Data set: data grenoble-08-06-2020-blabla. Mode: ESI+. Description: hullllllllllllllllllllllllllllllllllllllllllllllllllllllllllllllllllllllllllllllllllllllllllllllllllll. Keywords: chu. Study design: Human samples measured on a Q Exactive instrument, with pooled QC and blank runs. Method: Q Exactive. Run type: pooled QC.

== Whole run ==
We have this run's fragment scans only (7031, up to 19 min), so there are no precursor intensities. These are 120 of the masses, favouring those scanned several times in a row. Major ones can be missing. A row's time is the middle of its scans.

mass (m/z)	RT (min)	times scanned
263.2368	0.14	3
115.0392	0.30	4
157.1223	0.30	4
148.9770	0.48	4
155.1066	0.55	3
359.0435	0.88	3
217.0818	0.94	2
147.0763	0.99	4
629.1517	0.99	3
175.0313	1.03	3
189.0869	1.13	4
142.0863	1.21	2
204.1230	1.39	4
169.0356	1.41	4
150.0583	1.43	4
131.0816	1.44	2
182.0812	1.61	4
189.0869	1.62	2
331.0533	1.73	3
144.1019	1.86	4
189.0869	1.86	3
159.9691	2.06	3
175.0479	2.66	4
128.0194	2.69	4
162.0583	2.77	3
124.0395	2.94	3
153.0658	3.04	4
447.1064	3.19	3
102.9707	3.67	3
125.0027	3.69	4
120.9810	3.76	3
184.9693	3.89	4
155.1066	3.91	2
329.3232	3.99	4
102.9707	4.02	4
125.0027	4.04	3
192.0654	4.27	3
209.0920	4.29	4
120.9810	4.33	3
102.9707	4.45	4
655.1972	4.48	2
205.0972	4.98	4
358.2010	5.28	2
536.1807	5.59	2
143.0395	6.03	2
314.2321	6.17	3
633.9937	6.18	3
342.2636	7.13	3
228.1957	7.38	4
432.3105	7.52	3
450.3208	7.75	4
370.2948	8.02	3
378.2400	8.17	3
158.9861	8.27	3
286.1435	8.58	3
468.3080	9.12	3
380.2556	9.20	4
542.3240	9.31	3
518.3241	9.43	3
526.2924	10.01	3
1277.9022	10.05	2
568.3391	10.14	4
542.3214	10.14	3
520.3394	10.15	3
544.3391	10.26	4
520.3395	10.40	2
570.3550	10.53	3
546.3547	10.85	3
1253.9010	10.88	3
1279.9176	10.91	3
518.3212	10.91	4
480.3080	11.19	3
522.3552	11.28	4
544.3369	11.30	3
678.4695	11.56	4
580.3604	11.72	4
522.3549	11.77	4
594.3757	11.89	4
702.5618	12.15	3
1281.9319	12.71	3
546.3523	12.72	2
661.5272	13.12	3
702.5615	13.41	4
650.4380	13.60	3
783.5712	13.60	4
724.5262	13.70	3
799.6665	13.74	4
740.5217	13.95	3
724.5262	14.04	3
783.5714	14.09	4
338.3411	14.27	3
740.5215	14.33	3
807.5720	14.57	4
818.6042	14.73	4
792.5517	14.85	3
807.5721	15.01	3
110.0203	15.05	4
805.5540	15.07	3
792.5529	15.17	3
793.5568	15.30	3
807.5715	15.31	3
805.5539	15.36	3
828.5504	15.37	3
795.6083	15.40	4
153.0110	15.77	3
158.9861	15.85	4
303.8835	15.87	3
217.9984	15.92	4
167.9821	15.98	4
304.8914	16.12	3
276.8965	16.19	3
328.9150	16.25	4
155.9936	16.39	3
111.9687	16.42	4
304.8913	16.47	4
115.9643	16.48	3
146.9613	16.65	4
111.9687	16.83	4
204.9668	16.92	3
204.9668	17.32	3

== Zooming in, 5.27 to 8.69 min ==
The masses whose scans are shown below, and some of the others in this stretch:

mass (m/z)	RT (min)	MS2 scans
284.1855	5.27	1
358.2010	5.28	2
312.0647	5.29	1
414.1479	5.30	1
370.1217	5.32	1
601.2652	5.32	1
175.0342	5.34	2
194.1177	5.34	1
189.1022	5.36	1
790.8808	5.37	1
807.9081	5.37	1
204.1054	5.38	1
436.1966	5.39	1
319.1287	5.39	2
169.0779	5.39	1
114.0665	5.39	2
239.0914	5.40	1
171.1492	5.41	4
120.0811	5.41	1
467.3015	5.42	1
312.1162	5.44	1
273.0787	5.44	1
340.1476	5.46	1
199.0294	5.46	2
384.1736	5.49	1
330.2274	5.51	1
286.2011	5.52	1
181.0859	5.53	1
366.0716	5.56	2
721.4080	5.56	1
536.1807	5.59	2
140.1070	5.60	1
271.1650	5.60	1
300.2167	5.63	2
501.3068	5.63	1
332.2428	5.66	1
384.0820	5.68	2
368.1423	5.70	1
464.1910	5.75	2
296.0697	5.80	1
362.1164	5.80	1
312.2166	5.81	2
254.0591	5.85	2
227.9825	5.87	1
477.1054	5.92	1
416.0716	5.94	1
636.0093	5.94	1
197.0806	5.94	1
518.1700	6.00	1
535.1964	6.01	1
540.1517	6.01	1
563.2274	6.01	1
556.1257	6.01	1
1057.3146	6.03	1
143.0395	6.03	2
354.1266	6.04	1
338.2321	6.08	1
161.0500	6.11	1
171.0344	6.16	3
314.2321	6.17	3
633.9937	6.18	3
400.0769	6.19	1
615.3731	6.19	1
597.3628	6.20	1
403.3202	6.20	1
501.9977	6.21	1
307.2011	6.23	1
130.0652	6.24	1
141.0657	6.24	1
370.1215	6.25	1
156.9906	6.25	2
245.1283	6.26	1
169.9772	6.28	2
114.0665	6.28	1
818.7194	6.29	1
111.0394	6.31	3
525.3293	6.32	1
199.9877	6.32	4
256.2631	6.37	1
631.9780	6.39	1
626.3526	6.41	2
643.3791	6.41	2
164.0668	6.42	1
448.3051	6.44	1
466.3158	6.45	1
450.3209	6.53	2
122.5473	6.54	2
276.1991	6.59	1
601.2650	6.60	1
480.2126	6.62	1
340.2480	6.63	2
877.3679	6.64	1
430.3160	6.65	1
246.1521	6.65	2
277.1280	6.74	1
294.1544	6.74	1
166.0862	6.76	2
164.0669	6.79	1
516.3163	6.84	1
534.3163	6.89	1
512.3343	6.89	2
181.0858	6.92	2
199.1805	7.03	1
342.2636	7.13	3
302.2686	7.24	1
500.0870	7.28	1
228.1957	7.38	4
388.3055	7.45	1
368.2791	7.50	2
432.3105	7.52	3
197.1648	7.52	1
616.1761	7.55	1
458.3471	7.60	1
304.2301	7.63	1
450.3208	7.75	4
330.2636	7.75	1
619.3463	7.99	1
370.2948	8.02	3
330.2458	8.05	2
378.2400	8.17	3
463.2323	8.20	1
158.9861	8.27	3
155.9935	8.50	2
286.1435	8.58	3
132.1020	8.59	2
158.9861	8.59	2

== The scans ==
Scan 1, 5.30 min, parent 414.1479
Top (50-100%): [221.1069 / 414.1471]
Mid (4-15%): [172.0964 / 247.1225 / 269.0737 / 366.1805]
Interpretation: Ion C21H24N3O4S+, likely [M+H]+ of C21H23N3O4S; structure open.

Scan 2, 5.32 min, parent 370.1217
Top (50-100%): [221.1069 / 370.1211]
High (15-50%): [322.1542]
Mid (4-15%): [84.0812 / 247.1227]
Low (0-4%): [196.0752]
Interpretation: Ion C19H20N3O3S+, likely [M+H]+ of C19H19N3O3S; structure open.

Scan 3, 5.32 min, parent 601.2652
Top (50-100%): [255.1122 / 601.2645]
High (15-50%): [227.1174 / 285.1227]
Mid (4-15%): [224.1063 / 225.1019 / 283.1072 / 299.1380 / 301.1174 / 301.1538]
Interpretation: Ion C33H37N4O7+, likely [M+H]+ of C33H36N4O7; structure open.

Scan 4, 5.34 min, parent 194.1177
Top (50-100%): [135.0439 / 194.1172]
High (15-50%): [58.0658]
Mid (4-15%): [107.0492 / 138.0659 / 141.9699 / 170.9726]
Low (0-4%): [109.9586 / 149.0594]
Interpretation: Mass differences fit C3H9N to 135.0439. Ion C11H16NO2+, likely [M+H]+ of C11H15NO2; structure open. This scan alone may not settle the call.

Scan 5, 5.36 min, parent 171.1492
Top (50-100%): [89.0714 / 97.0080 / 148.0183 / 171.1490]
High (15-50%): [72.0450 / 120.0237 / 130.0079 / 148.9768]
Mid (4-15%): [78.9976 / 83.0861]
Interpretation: Ion C9H19N2O+, likely [M+H]+ of C9H18N2O; structure open. Some main peaks are unassigned, so the spectrum may be mixed.

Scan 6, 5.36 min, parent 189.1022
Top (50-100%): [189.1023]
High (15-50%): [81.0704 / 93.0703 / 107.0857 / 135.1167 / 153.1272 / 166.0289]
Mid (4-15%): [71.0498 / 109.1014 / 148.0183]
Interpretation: Tentative composition C11H13N2O+. This spectrum alone may not be enough to confirm it.

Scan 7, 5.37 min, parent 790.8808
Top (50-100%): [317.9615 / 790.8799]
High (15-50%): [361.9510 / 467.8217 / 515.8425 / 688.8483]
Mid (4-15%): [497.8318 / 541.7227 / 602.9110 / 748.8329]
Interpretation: Formula: undetermined. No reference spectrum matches.

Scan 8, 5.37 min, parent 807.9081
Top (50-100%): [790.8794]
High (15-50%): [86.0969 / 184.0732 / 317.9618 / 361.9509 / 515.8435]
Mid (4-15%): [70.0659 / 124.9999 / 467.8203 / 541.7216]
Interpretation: Fragments with one fitting formula: 86.0969 C5H12N+. Formula: undetermined. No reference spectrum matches.

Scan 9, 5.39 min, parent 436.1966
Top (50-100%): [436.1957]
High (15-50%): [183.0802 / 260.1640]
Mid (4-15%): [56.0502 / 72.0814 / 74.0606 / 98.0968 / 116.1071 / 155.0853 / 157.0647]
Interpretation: Ion formula C22H30NO8+; adduct and structure open.

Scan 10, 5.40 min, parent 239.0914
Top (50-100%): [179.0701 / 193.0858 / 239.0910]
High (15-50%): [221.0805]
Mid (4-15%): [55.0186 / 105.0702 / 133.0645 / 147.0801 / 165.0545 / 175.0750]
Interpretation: Mass differences fit H2O to 221.0805, CH2O2 to 193.0858, C2H4O2 to 179.0701. Ion C12H15O5+, likely [M+H]+ of C12H14O5; structure open.
Candidates for C12H14O5 [M+H]+, with the chance of each:
- 3-carboxy-4-methyl-5-propylene-2-furanpropanoic acid, CC=Cc1oc(CCC(=O)O)c(C(=O)O)c1C, p=0.40
- 3,4-dimethyl-5-carboxyethyl-2-furanacrylic acid, Cc1c(C=CC(=O)O)oc(CCC(=O)O)c1C, p=0.05
- other, p=0.55

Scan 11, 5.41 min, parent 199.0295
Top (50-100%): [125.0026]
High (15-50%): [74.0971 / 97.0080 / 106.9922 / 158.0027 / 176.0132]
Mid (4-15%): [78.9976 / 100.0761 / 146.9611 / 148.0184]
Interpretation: Formula: undetermined. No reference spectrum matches.

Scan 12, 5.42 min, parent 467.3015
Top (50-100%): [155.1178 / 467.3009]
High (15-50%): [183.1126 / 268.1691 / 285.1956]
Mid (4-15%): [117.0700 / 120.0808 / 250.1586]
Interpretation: Tentatively CC(C)C(C(=O)NC(Cc1ccccc1)CC(O)C(N)Cc1ccccc1)N1CCCNC1=O (C27H38N4O3, [M+H]+). Class: Carboxylic acids and derivatives.
Candidates for C27H38N4O3 [M+H]+, with the chance of each:
- CC(C)C(C(=O)NC(Cc1ccccc1)CC(O)C(N)Cc1ccccc1)N1CCCNC1=O, p=0.56
- other, p=0.44

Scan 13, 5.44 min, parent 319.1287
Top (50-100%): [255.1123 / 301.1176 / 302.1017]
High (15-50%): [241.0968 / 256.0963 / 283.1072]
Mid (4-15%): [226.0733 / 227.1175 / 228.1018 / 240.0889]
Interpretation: Ion C16H19N2O5+, likely [M+H]+ of C16H18N2O5; structure open.

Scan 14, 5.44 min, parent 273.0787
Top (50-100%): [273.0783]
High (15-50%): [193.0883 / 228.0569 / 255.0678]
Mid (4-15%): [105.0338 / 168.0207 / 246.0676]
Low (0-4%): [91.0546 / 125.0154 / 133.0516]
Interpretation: Mass differences fit HCN to 246.0676. Fragments with one fitting formula: 91.0546 C7H7+. Formula: undetermined. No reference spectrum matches.

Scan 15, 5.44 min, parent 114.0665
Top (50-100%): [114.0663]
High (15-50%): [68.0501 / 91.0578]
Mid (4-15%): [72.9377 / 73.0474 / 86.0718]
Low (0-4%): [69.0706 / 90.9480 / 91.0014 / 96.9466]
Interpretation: Mass differences fit CO to 86.0718. Ion formula C4H8N3O+; adduct and structure open. May be an in-source fragment.

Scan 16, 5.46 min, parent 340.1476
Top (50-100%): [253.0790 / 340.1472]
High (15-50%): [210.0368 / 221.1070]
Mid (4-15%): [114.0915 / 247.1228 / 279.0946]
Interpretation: Ion formula C19H22N3OS+; adduct and structure open.

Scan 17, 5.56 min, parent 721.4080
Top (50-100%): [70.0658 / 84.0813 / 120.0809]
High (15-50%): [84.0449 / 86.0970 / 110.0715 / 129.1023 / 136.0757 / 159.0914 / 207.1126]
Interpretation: Fragments with one fitting formula: 120.0809 C8H10N+, 110.0715 C5H8N3+, 86.0970 C5H12N+, 84.0813 C5H10N+, 70.0658 C4H8N+. Possible markers: 120.0809 (phenylalanine immonium), 110.0715 (histidine immonium), 86.0970 (leucine or isoleucine immonium). Formula: undetermined. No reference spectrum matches.

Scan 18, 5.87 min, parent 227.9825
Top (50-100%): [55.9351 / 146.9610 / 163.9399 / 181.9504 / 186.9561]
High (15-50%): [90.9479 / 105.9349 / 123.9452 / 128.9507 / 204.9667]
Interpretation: Likely inorganic or metal-containing ion.

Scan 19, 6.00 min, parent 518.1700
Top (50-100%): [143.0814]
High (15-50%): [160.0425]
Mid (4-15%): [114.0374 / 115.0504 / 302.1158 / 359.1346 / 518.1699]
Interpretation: Level 2: piperacillin | C23H27N5O7S | [M+H]+ | CCN1CCN(C(=O)NC(C(=O)NC2C(=O)N3C2SC(C)(C)C3C(=O)O)c2ccccc2)C(=O)C1=O Stereochemistry is not determined. Belongs to Carboxylic acids and derivatives.

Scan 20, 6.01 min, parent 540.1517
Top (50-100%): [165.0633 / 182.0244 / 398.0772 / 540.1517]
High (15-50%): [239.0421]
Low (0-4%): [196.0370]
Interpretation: Appears at about the same time as scan 19, and the two masses fit one molecule, C23H27N5O7S, as [M+H]+ there and [M+Na]+ here. [M+Na]+ of C23H27N5O7S; probably piperacillin, CCN1CCN(C(=O)NC(C(=O)NC2C(=O)N3C2SC(C)(C)C3C(=O)O)c2ccccc2)C(=O)C1=O or a near isomer. Class: Carboxylic acids and derivatives.

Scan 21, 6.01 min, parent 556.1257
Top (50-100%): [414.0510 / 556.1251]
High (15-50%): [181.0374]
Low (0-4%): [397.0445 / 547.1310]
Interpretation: Elutes with scan 19, and together they fit one molecule, C23H27N5O7S, as [M+H]+ there and [M+K]+ here. [M+K]+ of C23H27N5O7S; probably piperacillin, CCN1CCN(C(=O)NC(C(=O)NC2C(=O)N3C2SC(C)(C)C3C(=O)O)c2ccccc2)C(=O)C1=O or a near isomer. Class: Carboxylic acids and derivatives. This ion alone may not settle the call.

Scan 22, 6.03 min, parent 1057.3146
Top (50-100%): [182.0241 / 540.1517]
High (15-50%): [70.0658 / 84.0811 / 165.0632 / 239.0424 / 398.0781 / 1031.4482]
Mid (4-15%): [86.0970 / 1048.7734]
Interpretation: Comes out with scan 19, and together they fit one molecule, C23H27N5O7S, as [M+H]+ there and [2M+Na]+ here. The ion is then C46H54N10NaO14S2+.

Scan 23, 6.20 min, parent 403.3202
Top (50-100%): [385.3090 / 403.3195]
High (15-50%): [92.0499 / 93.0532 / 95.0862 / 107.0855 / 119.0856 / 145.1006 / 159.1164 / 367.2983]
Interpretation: Ion formula C26H43O3+; adduct and structure open. May be an in-source fragment.

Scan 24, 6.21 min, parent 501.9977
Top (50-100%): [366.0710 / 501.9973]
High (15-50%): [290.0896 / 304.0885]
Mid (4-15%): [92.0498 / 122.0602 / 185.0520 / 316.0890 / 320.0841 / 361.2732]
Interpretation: Fragments with one fitting formula: 122.0602 C7H8NO+, 92.0498 C6H6N+. Formula: undetermined. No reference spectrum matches.

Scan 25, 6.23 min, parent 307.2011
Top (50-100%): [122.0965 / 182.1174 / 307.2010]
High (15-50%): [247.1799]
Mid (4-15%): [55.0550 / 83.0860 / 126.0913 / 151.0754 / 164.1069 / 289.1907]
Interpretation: Mass differences fit C2H4O2 to 247.1799. Tentative composition C17H27N2O3+.

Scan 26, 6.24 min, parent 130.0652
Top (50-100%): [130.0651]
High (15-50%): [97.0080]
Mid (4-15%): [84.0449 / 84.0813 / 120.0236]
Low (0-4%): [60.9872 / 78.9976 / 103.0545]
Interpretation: Ion formula C9H8N+; adduct and structure open.

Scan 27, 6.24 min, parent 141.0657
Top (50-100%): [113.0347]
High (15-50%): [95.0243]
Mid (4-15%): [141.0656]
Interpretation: Mass differences fit C2H4 to 113.0347, C2H6O to 95.0243. Tentatively ethyl 1H-imidazole-5-carboxylate, CCOC(=O)c1cnc[nH]1 (C6H8N2O2, [M+H]+).
Candidates for C6H8N2O2 [M+H]+, with the chance of each:
- ethyl 1H-imidazole-5-carboxylate, CCOC(=O)c1cnc[nH]1, p=0.57
- other, p=0.43

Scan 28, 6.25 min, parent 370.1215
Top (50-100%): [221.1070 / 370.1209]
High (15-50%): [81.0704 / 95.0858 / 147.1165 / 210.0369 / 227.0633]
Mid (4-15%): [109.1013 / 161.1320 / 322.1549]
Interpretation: Ion C19H20N3O3S+, likely [M+H]+ of C19H19N3O3S; structure open. This scan alone may not settle the call.
Candidates for C19H19N3O3S [M+H]+, with the chance of each:
- O=C(O)C[N+]1([O-])CCN(C2=Nc3ccccc3Sc3ccccc32)CC1 (in silico), p=0.15
- other, p=0.85

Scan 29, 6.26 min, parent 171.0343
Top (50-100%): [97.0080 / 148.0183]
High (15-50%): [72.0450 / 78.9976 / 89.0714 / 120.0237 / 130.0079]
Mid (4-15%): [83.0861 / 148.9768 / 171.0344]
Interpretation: Formula: undetermined. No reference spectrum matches.

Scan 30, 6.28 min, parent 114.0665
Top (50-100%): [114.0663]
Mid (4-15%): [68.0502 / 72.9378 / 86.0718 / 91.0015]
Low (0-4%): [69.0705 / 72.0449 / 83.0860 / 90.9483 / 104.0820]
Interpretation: Mass differences fit CO to 86.0718. Ion formula C4H8N3O+; adduct and structure open. This scan alone may not settle the call.

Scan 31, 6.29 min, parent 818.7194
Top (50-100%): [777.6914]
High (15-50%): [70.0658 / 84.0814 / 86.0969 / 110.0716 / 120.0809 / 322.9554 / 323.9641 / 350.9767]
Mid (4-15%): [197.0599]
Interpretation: Ion formula C49H97NNaO6+; adduct and structure open. This ion alone may not settle the call.

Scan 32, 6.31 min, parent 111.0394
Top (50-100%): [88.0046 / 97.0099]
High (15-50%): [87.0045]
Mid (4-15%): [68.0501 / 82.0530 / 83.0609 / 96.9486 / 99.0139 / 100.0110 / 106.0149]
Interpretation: Formula: undetermined. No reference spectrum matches.

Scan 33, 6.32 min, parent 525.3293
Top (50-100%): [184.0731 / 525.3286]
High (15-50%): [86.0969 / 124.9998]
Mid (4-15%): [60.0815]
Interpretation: Likely the lipid PC 16:1 (C24H46NO8P, [M+NH4]+).

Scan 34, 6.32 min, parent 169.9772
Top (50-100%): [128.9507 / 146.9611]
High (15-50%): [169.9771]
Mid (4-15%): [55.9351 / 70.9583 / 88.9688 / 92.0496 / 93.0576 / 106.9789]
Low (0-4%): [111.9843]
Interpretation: Likely inorganic or metal-containing ion.

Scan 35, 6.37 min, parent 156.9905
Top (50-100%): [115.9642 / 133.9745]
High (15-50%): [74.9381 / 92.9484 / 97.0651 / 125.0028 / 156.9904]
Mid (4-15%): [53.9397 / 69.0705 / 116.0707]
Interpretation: Likely inorganic or metal-containing ion. This scan alone may not settle the call.

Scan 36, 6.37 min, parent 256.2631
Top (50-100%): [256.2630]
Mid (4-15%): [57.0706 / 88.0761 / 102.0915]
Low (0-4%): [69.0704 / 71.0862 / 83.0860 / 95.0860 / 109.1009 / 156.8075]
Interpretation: [M+H]+ of C16H33NO; probably Palmitamide, CCCCCCCCCCCCCCCC(N)=O or a near isomer.

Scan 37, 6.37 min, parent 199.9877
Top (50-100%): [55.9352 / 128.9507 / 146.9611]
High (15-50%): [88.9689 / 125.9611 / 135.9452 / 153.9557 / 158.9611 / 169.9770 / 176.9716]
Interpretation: Likely inorganic or metal-containing ion.

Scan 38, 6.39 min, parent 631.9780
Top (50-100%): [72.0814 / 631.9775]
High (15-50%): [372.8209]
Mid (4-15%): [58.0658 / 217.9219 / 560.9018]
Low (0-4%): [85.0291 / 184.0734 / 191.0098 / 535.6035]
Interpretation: Fragments with one fitting formula: 85.0291 C4H5O2+, 72.0814 C4H10N+, 58.0658 C3H8N+. Formula: undetermined. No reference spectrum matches.

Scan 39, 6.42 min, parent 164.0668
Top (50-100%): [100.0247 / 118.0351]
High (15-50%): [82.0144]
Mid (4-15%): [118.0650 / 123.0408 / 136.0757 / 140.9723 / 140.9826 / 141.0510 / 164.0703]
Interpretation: Probably not a sample metabolite as such: magnesium adduct ion, MgC6H10N3O+.

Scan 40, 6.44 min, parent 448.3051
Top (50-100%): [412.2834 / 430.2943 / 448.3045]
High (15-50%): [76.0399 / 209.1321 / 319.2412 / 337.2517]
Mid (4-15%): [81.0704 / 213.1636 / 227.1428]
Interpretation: Ion formula C26H42NO5+; adduct and structure open.

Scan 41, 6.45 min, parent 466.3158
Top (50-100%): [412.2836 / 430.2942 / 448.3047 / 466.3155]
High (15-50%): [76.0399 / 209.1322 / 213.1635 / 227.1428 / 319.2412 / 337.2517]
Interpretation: Neutral formula C26H43NO6 ([M+H]+); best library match glycocholic acid, SMILES CC(CCC(=O)NCC(=O)O)C1CCC2C3C(O)CC4CC(O)CCC4(C)C3CC(O)C12C. (Lipids and lipid-like molecules / Steroids and steroid derivatives)

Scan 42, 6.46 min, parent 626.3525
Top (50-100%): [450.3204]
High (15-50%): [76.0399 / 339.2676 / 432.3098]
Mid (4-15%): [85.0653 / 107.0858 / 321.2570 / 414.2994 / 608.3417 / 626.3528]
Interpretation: [M+H]+ of C32H51NO11; a weak lead is Glycochenodeoxycholic acid 3-glucuronide, CC(CCC(=O)NCC(=O)O)C1CCC2C3C(O)CC4CC(OC5OC(C(=O)O)C(O)C(O)C5O)CCC4(C)C3CCC12C or something close to it. Class: Steroids and steroid derivatives.
Candidates for C32H51NO11 [M+H]+, with the chance of each:
- Glycochenodeoxycholic acid 3-glucuronide, CC(CCC(=O)NCC(=O)O)C1CCC2C3C(O)CC4CC(OC5OC(C(=O)O)C(O)C(O)C5O)CCC4(C)C3CCC12C, p=0.30
- CC(CCC(=O)NCC(=O)O)C1CCC2C3CCC4CC(OC5OC(C(=O)O)C(O)C(O)C5O)CCC4(C)C3CC(O)C12C (in silico), p=0.04
- other, p=0.66

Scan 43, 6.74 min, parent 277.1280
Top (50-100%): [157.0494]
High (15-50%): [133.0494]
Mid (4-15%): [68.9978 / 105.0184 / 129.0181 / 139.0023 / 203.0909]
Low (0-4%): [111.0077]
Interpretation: Putatively Triethyl citrate (C12H20O7, [M+H]+): CCOC(=O)CC(O)(CC(=O)OCC)C(=O)OCC. Class: Carboxylic acids and derivatives.

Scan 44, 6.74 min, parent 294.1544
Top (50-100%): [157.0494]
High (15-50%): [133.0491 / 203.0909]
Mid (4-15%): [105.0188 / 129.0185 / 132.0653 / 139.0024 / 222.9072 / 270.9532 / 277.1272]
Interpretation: Elutes with scan 43, and the two masses fit one molecule, C12H20O7, as [M+H]+ there and [M+NH4]+ here. Mass differences fit C3H9NO2 to 203.0909. Likely Triethyl citrate, CCOC(=O)CC(O)(CC(=O)OCC)C(=O)OCC (C12H20O7, [M+NH4]+). Class: Carboxylic acids and derivatives.
Candidates for C12H20O7 [M+NH4]+, with the chance of each:
- Triethyl citrate, CCOC(=O)CC(O)(CC(=O)OCC)C(=O)OCC, p=0.86
- other, p=0.14

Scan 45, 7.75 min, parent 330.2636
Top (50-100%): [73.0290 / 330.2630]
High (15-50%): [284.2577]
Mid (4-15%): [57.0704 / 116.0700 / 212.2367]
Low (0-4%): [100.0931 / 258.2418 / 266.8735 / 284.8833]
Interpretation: Ion formula C18H36NO4+; adduct and structure open. This scan alone may not settle the call.

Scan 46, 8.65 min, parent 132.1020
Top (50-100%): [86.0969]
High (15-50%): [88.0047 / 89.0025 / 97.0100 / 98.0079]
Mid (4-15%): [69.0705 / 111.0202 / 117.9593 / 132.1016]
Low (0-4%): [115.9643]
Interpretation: Mass differences fit CH2O2 to 86.0969. Ion C6H14NO2+, likely [M+H]+ of C6H13NO2; structure open. Some main peaks are unassigned, so the spectrum may be mixed.

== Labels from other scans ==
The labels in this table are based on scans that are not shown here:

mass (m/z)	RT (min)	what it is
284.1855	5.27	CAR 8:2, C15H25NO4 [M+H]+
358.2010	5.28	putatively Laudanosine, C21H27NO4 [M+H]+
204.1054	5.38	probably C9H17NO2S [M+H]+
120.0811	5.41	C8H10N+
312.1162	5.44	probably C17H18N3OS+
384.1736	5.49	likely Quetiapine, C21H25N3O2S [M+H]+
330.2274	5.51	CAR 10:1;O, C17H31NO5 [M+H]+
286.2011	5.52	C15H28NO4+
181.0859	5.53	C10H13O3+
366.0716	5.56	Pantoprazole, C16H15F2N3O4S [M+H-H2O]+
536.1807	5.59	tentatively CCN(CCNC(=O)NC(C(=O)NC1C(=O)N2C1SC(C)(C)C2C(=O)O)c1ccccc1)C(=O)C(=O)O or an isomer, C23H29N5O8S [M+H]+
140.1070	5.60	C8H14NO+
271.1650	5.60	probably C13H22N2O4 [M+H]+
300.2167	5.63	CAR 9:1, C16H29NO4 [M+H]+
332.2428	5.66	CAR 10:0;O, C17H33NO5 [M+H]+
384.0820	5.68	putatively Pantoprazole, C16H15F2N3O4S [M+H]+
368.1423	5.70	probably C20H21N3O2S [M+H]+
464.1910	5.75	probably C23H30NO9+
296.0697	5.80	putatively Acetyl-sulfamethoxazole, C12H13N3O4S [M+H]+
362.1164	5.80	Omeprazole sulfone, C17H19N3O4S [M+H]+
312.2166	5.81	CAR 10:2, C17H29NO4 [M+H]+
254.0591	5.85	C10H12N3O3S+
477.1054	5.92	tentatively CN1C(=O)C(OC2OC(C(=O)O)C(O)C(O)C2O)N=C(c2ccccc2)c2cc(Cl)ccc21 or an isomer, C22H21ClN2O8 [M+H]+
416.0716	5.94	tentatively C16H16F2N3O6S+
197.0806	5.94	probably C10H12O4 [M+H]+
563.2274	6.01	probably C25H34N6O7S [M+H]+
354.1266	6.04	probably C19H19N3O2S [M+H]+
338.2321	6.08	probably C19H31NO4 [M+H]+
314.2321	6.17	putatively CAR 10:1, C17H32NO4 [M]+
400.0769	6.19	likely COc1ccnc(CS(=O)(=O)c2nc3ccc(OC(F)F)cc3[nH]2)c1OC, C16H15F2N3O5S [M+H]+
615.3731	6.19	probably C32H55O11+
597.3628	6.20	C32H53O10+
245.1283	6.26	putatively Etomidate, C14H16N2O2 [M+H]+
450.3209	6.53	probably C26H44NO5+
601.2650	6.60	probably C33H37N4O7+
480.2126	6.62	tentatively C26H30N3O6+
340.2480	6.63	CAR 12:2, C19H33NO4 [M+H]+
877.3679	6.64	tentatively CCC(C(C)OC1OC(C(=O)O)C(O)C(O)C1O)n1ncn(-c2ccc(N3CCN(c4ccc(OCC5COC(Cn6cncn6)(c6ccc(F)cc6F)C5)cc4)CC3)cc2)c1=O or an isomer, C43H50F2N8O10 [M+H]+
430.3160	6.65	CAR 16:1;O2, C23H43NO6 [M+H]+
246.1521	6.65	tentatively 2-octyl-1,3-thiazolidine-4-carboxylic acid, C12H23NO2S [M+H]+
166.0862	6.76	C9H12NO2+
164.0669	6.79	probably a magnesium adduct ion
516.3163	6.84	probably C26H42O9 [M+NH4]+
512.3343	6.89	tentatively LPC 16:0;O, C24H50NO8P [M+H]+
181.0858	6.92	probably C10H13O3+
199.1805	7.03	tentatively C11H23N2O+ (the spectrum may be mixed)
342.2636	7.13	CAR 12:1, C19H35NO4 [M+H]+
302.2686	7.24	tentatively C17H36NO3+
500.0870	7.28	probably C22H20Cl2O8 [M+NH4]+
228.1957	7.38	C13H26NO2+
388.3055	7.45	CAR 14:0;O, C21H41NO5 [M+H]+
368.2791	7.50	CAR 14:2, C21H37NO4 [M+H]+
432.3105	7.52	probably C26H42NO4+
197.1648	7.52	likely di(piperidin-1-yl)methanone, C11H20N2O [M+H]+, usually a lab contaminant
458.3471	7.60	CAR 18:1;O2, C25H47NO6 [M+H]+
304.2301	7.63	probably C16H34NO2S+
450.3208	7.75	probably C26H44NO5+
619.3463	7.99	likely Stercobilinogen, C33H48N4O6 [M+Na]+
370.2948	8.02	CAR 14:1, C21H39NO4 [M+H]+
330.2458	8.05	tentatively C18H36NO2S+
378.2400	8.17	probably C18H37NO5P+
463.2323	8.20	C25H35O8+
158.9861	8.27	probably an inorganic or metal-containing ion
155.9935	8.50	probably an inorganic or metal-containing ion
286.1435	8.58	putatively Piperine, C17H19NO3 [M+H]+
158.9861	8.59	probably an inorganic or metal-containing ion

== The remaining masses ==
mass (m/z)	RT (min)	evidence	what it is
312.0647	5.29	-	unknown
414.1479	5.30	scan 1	probably C21H23N3O4S [M+H]+
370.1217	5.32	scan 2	probably C19H19N3O3S [M+H]+
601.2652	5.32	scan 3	probably C33H36N4O7 [M+H]+
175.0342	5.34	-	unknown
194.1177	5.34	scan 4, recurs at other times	probably C11H15NO2 [M+H]+ (perhaps background, or a peak's tail)
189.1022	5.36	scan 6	tentatively C11H13N2O+
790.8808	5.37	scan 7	unknown
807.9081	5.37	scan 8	unknown
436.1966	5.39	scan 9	C22H30NO8+
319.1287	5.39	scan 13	probably C16H18N2O5 [M+H]+
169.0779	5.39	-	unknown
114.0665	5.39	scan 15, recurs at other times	probably C4H8N3O+ (perhaps background, or a peak's tail)
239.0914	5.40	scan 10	probably C12H14O5 [M+H]+
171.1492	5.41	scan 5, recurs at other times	probably C9H18N2O [M+H]+ (the spectrum may be mixed) (perhaps background, or a peak's tail)
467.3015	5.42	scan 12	tentatively CC(C)C(C(=O)NC(Cc1ccccc1)CC(O)C(N)Cc1ccccc1)N1CCCNC1=O, C27H38N4O3 [M+H]+
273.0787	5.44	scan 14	unknown
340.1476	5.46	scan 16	probably C19H22N3OS+
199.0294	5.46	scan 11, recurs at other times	unknown (perhaps background, or a peak's tail)
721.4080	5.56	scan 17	unknown
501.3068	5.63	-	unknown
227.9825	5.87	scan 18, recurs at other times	probably an inorganic or metal-containing ion (perhaps background, or a peak's tail)
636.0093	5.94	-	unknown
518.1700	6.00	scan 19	putatively piperacillin, C23H27N5O7S [M+H]+
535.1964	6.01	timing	probably [M+NH4]+ of the molecule that gives 518.1700 (putatively piperacillin)
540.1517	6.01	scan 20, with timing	probably [M+Na]+ of the molecule that gives 518.1700 (putatively piperacillin)
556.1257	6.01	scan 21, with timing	probably [M+K]+ of the molecule that gives 518.1700 (putatively piperacillin)
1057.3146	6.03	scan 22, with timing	probably [2M+Na]+ of the molecule that gives 518.1700 (putatively piperacillin)
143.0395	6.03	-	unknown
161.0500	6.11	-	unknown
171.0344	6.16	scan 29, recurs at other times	unknown (perhaps background, or a peak's tail)
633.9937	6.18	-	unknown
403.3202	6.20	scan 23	probably C26H43O3+
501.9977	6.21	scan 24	unknown
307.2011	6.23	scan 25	tentatively C17H27N2O3+
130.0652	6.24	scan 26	probably C9H8N+
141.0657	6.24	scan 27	tentatively ethyl 1H-imidazole-5-carboxylate, C6H8N2O2 [M+H]+
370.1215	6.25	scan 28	probably C19H19N3O3S [M+H]+
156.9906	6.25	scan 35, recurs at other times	probably an inorganic or metal-containing ion (perhaps background, or a peak's tail)
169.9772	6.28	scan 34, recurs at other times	probably an inorganic or metal-containing ion (perhaps background, or a peak's tail)
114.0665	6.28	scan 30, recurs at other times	probably C4H8N3O+ (perhaps background, or a peak's tail)
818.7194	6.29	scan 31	probably C49H97NNaO6+
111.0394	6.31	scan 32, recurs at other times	unknown (perhaps background, or a peak's tail)
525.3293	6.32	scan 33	likely PC 16:1, C24H46NO8P [M+NH4]+
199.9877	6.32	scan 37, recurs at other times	probably an inorganic or metal-containing ion (perhaps background, or a peak's tail)
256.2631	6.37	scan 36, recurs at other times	likely Palmitamide or an isomer, C16H33NO [M+H]+, usually a lab contaminant (perhaps background, or a peak's tail)
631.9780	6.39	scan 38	unknown
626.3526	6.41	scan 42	tentatively Glycochenodeoxycholic acid 3-glucuronide or an isomer, C32H51NO11 [M+H]+
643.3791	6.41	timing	probably [M+NH4]+ of the molecule that gives 626.3526 (tentatively Glycochenodeoxycholic acid 3-glucuronide or an isomer)
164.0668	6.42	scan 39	probably a magnesium adduct ion
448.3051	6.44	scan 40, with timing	probably [M+H-H2O]+ of the molecule that gives 466.3158 (putatively glycocholic acid)
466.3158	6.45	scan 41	putatively glycocholic acid, C26H43NO6 [M+H]+
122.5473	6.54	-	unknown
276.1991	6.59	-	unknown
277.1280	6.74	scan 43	putatively Triethyl citrate, C12H20O7 [M+H]+, usually a lab contaminant
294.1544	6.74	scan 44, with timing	probably [M+NH4]+ of the molecule that gives 277.1280 (putatively Triethyl citrate), usually a lab contaminant
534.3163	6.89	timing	probably [M+Na]+ of the molecule that gives 512.3343 (tentatively LPC 16:0;O)
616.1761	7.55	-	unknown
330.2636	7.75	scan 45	probably C18H36NO4+
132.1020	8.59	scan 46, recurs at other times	probably C6H13NO2 [M+H]+ (the spectrum may be mixed) (perhaps background, or a peak's tail)

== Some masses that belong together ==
- At 6.00 min, 5 masses probably come from one molecule, putatively piperacillin (C23H27N5O7S): 518.1700 [M+H]+, 540.1517 [M+Na]+, 535.1964 [M+NH4]+, 556.1257 [M+K]+ and 1057.3146 [2M+Na]+.
- At 6.41 min, 2 masses probably come from one molecule, tentatively Glycochenodeoxycholic acid 3-glucuronide or an isomer (C32H51NO11): 626.3526 [M+H]+ and 643.3791 [M+NH4]+.
- At 6.45 min, 2 masses probably come from one molecule, putatively glycocholic acid (C26H43NO6): 466.3158 [M+H]+ and 448.3051 [M+H-H2O]+.
- At 6.74 min, 2 masses probably come from one molecule, putatively Triethyl citrate (C12H20O7), usually a lab contaminant: 277.1280 [M+H]+ and 294.1544 [M+NH4]+.
- At 6.89 min, 2 masses probably come from one molecule, tentatively LPC 16:0;O (C24H50NO8P): 512.3343 [M+H]+ and 534.3163 [M+Na]+.